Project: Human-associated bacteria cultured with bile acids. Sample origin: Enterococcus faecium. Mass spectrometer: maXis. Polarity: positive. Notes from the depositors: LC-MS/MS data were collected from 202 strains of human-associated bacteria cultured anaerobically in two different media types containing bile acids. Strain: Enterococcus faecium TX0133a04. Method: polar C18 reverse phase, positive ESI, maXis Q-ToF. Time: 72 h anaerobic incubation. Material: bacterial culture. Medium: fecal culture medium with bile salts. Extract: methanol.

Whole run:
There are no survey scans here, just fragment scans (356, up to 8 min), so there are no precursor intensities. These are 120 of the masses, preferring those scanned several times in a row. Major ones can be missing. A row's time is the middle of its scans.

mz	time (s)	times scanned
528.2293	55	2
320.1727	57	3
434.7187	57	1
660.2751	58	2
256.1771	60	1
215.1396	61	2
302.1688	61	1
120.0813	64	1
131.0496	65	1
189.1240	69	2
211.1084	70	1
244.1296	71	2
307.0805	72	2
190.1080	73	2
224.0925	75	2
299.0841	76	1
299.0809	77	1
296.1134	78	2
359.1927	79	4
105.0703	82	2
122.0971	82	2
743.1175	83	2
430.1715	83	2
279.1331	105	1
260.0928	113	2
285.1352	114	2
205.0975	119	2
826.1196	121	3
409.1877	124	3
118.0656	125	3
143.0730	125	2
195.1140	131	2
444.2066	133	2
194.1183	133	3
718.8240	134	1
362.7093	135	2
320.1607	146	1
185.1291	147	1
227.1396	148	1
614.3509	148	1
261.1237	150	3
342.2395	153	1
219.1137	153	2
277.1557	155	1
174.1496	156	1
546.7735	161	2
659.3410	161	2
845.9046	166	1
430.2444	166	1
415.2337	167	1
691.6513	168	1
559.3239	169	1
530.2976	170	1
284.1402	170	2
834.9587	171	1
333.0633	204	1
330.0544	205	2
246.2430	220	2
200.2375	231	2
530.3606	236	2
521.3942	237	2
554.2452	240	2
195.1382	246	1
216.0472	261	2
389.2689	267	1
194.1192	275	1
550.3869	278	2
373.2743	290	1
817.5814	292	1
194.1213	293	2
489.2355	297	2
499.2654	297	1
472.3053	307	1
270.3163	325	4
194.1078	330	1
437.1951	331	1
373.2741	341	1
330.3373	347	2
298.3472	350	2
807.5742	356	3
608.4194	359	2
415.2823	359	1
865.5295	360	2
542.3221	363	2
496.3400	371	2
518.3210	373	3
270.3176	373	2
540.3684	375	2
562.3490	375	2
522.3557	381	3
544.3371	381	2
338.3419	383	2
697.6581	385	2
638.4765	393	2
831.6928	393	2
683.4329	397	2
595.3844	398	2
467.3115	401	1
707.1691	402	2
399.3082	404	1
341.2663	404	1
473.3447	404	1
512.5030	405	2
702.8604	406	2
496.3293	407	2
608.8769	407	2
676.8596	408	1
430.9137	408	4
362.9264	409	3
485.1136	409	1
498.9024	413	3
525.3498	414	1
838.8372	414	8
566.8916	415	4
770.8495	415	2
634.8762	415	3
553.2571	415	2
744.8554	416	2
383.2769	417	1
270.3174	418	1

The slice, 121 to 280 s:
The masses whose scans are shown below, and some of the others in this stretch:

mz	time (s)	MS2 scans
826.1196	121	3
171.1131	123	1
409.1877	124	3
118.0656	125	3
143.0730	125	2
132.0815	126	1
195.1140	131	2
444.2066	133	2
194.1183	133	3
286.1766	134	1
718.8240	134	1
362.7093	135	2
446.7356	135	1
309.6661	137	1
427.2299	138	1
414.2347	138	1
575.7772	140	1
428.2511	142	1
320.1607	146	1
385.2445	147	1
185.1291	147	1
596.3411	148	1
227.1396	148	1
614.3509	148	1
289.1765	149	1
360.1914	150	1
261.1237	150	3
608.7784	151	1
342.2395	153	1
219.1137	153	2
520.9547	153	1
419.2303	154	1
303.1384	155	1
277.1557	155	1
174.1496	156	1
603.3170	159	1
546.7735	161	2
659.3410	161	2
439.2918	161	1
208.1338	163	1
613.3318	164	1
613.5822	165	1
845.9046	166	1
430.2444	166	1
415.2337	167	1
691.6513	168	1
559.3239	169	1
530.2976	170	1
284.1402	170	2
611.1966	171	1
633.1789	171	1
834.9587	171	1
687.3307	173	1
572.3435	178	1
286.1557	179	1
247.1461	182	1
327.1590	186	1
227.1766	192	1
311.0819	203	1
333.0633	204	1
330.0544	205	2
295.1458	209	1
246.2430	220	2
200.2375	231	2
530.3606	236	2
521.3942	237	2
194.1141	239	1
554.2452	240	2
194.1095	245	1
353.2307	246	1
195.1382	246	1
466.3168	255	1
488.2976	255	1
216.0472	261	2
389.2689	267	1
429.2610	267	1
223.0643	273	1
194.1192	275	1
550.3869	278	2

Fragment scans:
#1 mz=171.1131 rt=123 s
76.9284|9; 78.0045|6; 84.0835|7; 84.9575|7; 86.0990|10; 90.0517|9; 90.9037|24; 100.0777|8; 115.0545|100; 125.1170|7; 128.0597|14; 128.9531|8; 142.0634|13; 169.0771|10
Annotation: Tentative composition C8H15N2O2+. Some main peaks are unassigned, so the spectrum may be mixed.

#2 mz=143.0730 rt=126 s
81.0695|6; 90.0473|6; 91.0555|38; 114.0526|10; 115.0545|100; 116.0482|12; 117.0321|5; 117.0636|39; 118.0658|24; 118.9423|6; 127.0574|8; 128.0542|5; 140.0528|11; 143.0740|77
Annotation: By mass alone: 115.0545 C9H7+, 91.0555 C7H7+. No confident formula. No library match.

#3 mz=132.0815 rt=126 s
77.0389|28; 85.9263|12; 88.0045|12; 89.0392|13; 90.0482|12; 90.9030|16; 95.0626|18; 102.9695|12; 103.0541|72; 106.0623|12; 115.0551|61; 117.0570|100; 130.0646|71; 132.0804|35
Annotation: Losses from the precursor: NH3 to 115.0551. Ion formula C9H10N+; adduct and structure open. A better scan would help confirm this.

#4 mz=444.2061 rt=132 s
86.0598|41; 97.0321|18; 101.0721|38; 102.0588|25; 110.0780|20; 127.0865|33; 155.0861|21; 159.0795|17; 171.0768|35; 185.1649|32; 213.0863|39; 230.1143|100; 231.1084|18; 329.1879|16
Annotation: By mass alone: 171.0768 C7H11N2O3+, 155.0861 C12H11+, 101.0721 C4H9N2O+, 86.0598 C4H8NO+. No confident formula. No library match.

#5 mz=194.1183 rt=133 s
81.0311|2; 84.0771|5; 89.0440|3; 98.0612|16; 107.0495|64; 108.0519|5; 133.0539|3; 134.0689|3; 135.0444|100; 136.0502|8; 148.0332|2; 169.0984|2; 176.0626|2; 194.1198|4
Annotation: Losses from the precursor: C3H9N to 135.0444. Likely formula C11H15NO2 ([M+H]+, ion C11H16NO2+).

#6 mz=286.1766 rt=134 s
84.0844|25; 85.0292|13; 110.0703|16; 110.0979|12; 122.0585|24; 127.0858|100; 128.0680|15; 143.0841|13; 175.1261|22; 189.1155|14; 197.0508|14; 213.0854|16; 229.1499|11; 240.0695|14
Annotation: Tentative composition C13H24N3O4+. A better scan would help confirm this.

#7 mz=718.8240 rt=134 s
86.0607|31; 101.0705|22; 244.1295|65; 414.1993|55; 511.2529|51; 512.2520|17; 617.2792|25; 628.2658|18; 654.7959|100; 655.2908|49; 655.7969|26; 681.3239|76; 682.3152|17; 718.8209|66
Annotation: By mass alone: 101.0705 C4H9N2O+, 86.0607 C4H8NO+. No confident formula. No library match.

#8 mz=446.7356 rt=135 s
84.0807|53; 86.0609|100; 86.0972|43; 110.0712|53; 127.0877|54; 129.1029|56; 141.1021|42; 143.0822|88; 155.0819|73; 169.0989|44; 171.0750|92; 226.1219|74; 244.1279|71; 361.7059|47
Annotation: By mass alone: 143.0822 C6H11N2O2+, 127.0877 C6H11N2O+, 110.0712 C5H8N3+, 86.0609 C4H8NO+, 84.0807 C5H10N+. No confident formula. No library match.

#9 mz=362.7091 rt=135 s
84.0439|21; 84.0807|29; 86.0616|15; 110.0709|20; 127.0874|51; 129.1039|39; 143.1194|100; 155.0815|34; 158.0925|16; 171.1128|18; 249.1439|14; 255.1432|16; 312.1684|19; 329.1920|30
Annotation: By mass alone: 158.0925 C6H12N3O2+, 143.1194 C7H15N2O+, 110.0709 C5H8N3+, 84.0807 C5H10N+. No confident formula. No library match.

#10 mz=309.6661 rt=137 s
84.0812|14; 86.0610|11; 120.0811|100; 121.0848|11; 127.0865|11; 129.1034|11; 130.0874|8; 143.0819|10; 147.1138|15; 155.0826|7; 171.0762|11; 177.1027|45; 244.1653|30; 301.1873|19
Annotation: By mass alone: 86.0610 C4H8NO+, 84.0812 C5H10N+. No confident formula. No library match.

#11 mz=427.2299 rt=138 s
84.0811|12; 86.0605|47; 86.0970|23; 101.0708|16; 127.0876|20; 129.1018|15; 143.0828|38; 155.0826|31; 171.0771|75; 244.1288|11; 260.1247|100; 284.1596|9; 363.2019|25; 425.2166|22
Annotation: By mass alone: 171.0771 C7H11N2O3+, 127.0876 C6H11N2O+, 101.0708 C4H9N2O+, 86.0970 C5H12N+, 86.0605 C4H8NO+. Tentative formulas, best first: C18H31N6O6+, score 0.08. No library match.

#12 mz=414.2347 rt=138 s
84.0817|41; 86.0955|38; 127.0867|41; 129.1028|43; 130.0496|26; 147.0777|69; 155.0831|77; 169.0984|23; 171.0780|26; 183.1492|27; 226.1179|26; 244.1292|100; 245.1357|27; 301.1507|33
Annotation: Tentative composition C18H32N5O6+.

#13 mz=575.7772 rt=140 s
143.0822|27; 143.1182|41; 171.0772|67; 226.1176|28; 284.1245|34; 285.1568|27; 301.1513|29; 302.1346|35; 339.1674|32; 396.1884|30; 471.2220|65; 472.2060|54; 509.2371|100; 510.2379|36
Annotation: By mass alone: 171.0772 C7H11N2O3+, 143.0822 C6H11N2O2+. No confident formula. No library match.

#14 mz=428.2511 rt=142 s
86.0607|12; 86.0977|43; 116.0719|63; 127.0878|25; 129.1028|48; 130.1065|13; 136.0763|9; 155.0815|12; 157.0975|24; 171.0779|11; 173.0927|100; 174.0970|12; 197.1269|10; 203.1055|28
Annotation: Likely formula C19H33N5O6 ([M+H]+, ion C19H34N5O6+).
Candidates for C19H33N5O6 [M+H]+, with the chance of each: CC(C)C(NC(=O)CN)C(=O)NC(C(=O)NCC(=O)N1CCCC1C(=O)O)C(C)C (in silico) 10%; none of these 90%

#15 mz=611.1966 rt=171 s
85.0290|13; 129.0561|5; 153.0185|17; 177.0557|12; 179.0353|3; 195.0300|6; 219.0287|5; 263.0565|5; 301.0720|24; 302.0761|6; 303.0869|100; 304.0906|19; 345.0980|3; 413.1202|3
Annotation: C28H34O15, seen as [M+H]+. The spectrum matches Hesperidin, CC1OC(OCC2OC(Oc3cc(O)c4c(c3)OC(c3ccc(OC)c(O)c3)CC4=O)C(O)C(O)C2O)C(O)C(O)C1O (MSI level 2). The spectrum does not separate it from Neohesperidin (COc1ccc(C2CC(=O)c3c(O)cc(OC4OC(CO)C(O)C(O)C4OC4OC(C)C(O)C(O)C4O)cc3O2)cc1O).

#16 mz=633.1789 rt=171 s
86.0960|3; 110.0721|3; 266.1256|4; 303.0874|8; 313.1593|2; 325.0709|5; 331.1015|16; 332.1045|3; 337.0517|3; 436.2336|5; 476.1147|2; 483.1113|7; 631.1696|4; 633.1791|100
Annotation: Elutes with scan 15, and together they fit one molecule, C28H34O15, as [M+H]+ there and [M+Na]+ here. Going by this scan only: By mass alone: 86.0960 C5H12N+. No confident formula. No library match.

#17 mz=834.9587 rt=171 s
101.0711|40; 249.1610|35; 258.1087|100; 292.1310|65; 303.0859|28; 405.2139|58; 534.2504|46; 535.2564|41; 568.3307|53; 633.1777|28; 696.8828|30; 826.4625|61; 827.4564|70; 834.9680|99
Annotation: By mass alone: 101.0711 C4H9N2O+. No confident formula. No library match.

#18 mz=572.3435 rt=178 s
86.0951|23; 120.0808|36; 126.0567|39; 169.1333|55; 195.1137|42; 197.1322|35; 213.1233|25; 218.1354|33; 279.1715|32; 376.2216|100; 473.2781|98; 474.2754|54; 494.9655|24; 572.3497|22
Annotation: Tentative composition C30H46N5O6+.
Candidates for C30H45N5O6 [M+H]+, with the chance of each: CC(C)CC(NC(=O)C(Cc1ccccc1)NC(=O)C1CCCN1C(=O)C1CCCN1C(=O)C(N)C(C)C)C(=O)O 15%; none of these 85%

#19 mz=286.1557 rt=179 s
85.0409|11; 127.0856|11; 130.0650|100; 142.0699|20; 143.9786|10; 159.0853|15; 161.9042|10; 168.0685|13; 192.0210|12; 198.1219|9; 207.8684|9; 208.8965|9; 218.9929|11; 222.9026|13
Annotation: Likely formula C16H19N3O2 ([M+H]+, ion C16H20N3O2+). A better scan would help confirm this.

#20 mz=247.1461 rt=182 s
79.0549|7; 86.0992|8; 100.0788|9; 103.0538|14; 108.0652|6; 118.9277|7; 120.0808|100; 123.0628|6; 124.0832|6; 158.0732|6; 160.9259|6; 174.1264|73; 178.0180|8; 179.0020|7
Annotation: By mass alone: 120.0808 C8H10N+, 79.0549 C6H7+. No confident formula. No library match.

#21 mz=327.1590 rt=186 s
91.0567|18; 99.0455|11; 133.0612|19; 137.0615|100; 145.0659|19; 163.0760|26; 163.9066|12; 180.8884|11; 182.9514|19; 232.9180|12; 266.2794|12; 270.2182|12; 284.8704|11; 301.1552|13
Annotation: Ion formula C20H23O4+; adduct and structure open. Some main peaks are unassigned, so the spectrum may be mixed.

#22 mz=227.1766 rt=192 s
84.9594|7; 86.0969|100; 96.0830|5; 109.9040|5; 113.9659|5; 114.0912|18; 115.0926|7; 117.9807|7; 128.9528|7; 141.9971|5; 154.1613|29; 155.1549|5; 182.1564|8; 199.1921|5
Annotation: Tentative composition C12H23N2O2+.
Candidates, with the chance of each: Leucylleucine, CC(C)CC(N)C(=O)NC(CC(C)C)C(=O)O as [M+H-H2O]+ 28%; Cyclo(L-leucyl-leucyl), CC(C)CC1NC(=O)C(CC(C)C)NC1=O as [M+H]+ 9%; none of these 63%

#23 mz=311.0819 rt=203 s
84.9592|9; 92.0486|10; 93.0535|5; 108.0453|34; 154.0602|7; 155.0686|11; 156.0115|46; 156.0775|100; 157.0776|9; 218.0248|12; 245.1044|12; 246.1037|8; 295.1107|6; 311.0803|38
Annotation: Tentative: Sulfadimethoxine (C12H14N4O4S, [M+H]+), COc1cc(NS(=O)(=O)c2ccc(N)cc2)nc(OC)n1, or a close isomer. Ambiguous: Sulfadoxine (COc1ncnc(NS(=O)(=O)c2ccc(N)cc2)c1OC) fits too.

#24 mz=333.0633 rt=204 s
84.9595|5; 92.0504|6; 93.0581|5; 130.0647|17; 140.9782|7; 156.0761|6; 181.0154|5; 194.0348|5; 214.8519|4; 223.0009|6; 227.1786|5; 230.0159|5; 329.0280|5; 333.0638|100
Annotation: Appears at about the same time as scan 23, and the two masses fit one molecule, C12H14N4O4S, as [M+H]+ there and [M+Na]+ here. The ion is then C12H14N4NaO4S+.

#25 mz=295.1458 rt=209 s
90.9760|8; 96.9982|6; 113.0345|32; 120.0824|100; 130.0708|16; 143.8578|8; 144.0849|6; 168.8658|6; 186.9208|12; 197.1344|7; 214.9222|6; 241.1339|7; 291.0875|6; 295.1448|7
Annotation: Likely formula C18H18N2O2 ([M+H]+, ion C18H19N2O2+). A better scan would help confirm this.

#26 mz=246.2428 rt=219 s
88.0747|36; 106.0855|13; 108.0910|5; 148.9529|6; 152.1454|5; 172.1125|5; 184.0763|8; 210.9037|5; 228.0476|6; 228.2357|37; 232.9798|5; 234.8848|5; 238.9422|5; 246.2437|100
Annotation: Ion formula C14H32NO2+; adduct and structure open.

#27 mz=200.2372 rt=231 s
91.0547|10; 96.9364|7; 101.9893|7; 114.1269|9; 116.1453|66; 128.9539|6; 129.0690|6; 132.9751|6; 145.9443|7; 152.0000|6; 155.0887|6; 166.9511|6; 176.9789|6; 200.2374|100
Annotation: Tentative composition C13H30N+.

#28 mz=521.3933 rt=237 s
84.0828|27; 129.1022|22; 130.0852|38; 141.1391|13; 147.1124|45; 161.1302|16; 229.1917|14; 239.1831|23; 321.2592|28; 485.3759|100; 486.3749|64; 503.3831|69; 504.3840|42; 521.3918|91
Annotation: Losses from the precursor: H2O to 503.3831, 2 H2O to 485.3759. By mass alone: 141.1391 C8H17N2+. No confident formula. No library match.

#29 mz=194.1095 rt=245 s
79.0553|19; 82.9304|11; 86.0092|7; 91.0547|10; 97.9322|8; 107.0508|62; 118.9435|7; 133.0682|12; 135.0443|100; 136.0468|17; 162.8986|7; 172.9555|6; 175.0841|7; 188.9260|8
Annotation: No confident formula. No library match.

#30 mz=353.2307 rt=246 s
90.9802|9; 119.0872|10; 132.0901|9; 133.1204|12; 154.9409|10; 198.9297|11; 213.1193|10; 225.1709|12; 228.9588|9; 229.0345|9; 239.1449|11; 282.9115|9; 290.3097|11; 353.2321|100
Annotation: Tentative composition C20H33O5+. A better scan would help confirm this.

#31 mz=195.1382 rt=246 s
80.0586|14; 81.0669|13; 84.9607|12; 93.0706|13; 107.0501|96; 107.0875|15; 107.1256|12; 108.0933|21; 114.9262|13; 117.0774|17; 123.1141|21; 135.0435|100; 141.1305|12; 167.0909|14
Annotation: Tentative composition C12H19O2+. Some main peaks are unassigned, so the spectrum may be mixed.

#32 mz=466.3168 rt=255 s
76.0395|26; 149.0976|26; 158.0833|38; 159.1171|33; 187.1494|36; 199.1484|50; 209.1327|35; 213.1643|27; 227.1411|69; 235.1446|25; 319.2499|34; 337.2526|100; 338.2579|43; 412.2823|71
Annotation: [M+H]+ of C26H43NO6, probably glycocholic acid, CC(CCC(=O)NCC(=O)O)C1CCC2C3C(O)CC4CC(O)CCC4(C)C3CC(O)C12C.
Candidates for C26H43NO6 [M+H]+, with the chance of each: glycocholic acid, CC(CCC(=O)NCC(=O)O)C1CCC2C3C(O)CC4CC(O)CCC4(C)C3CC(O)C12C 84%; none of these 16%

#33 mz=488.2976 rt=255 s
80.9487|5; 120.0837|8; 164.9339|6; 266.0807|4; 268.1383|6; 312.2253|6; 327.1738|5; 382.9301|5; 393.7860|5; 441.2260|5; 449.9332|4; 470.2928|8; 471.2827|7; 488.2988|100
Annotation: Comes out with scan 32, and the two masses fit one molecule, C26H43NO6, as [M+H]+ there and [M+Na]+ here. The ion is then C26H43NNaO6+.

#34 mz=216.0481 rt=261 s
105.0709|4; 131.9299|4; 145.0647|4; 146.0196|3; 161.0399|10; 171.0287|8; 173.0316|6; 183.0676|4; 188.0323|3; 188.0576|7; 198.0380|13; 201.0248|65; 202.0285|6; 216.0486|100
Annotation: Losses from the precursor: H2O to 198.0380. Likely formula C12H9NOS ([M+H]+, ion C12H10NOS+). A better scan would help confirm this.

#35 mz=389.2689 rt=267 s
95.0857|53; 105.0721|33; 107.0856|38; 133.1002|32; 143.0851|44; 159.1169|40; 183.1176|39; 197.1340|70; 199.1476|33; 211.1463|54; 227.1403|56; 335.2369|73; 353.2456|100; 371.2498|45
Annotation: Ion formula C24H37O4+; adduct and structure open.

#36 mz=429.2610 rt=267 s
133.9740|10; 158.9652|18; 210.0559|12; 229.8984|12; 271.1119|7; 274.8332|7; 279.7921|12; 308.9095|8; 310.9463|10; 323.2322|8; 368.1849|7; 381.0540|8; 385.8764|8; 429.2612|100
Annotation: Tentative composition C24H38NaO5+. A better scan would help confirm this.

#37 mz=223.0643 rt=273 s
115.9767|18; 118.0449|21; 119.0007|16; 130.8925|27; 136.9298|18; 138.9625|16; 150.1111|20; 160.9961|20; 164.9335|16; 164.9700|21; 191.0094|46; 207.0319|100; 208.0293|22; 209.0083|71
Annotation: Tentative composition C9H19S3+. A better scan would help confirm this. Some main peaks are unassigned, so the spectrum may be mixed.

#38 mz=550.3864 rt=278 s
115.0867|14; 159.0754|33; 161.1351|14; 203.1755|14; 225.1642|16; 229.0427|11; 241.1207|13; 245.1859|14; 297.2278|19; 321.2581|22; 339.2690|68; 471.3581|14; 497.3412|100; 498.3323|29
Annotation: [M+H]+ of C30H51N3O6; a weak lead is Citrulline-UDCA, CC(CCC(=O)NC(CCCNC(N)=O)C(=O)O)C1CCC2C3C(O)CC4CC(O)CCC4(C)C3CCC12C or something close to it.

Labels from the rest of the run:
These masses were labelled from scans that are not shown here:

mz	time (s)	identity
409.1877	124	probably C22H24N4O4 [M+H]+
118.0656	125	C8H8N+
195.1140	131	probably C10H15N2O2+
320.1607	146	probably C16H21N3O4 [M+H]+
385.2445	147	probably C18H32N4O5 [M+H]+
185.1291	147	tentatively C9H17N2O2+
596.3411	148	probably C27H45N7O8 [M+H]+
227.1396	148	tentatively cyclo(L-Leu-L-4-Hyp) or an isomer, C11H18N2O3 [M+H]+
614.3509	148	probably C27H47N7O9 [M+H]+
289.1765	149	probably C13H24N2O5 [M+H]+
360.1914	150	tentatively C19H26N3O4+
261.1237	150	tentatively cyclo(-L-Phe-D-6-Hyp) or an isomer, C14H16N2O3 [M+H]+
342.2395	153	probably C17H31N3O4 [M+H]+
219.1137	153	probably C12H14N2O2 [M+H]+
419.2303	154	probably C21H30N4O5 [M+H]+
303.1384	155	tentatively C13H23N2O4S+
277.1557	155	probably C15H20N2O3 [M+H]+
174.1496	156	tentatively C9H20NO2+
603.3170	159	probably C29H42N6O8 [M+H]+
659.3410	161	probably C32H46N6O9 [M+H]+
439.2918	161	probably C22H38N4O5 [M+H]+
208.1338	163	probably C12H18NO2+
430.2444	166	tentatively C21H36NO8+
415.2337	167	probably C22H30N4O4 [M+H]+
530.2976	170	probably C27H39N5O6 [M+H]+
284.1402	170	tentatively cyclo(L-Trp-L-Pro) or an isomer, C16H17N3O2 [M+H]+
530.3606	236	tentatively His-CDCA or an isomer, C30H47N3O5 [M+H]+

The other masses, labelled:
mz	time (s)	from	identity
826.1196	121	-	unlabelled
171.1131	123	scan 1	tentatively C8H15N2O2+ (the spectrum may be mixed)
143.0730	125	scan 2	unlabelled
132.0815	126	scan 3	probably C9H10N+
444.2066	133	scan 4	unlabelled
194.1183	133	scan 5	probably C11H15NO2 [M+H]+
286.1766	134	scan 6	tentatively C13H24N3O4+
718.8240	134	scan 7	unlabelled
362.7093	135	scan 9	unlabelled
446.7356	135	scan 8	unlabelled
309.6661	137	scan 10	unlabelled
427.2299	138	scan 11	unlabelled
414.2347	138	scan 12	tentatively C18H32N5O6+
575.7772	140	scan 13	unlabelled
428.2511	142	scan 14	probably C19H33N5O6 [M+H]+
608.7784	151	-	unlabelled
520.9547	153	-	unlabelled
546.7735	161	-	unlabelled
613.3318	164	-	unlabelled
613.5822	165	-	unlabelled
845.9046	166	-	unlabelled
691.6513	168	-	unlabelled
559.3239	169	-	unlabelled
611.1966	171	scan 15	putatively Hesperidin or an isomer, C28H34O15 [M+H]+
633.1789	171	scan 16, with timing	probably [M+Na]+ of the molecule that gives 611.1966 (putatively Hesperidin or an isomer)
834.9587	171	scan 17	unlabelled
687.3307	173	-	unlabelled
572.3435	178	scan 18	tentatively C30H46N5O6+
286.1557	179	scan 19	probably C16H19N3O2 [M+H]+
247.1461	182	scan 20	unlabelled
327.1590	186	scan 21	probably C20H23O4+ (the spectrum may be mixed)
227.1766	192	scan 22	tentatively C12H23N2O2+
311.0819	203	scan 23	tentatively Sulfadimethoxine or an isomer, C12H14N4O4S [M+H]+, often an added standard
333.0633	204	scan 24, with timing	probably [M+Na]+ of the molecule that gives 311.0819 (tentatively Sulfadimethoxine or an isomer), often an added standard
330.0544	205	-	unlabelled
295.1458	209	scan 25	probably C18H18N2O2 [M+H]+
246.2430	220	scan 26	probably C14H32NO2+
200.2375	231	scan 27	tentatively C13H30N+
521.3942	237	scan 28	unlabelled
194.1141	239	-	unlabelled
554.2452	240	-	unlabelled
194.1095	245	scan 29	unlabelled
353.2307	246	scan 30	tentatively C20H33O5+
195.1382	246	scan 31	tentatively C12H19O2+ (the spectrum may be mixed)
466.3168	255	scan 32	likely glycocholic acid, C26H43NO6 [M+H]+
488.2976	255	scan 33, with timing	probably [M+Na]+ of the molecule that gives 466.3168 (likely glycocholic acid)
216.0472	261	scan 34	probably C12H9NOS [M+H]+
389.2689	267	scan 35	probably C24H37O4+
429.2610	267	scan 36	tentatively C24H38NaO5+
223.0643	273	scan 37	tentatively C9H19S3+ (the spectrum may be mixed)
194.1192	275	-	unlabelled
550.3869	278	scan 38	tentatively Citrulline-UDCA or an isomer, C30H51N3O6 [M+H]+

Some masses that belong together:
- At 171 s, 2 masses probably come from one molecule, putatively Hesperidin or an isomer (C28H34O15): 611.1966 [M+H]+ and 633.1789 [M+Na]+.
- At 203 s, 2 masses probably come from one molecule, tentatively Sulfadimethoxine or an isomer (C12H14N4O4S), often an added standard: 311.0819 [M+H]+ and 333.0633 [M+Na]+.
- At 255 s, 2 masses probably come from one molecule, likely glycocholic acid (C26H43NO6): 466.3168 [M+H]+ and 488.2976 [M+Na]+.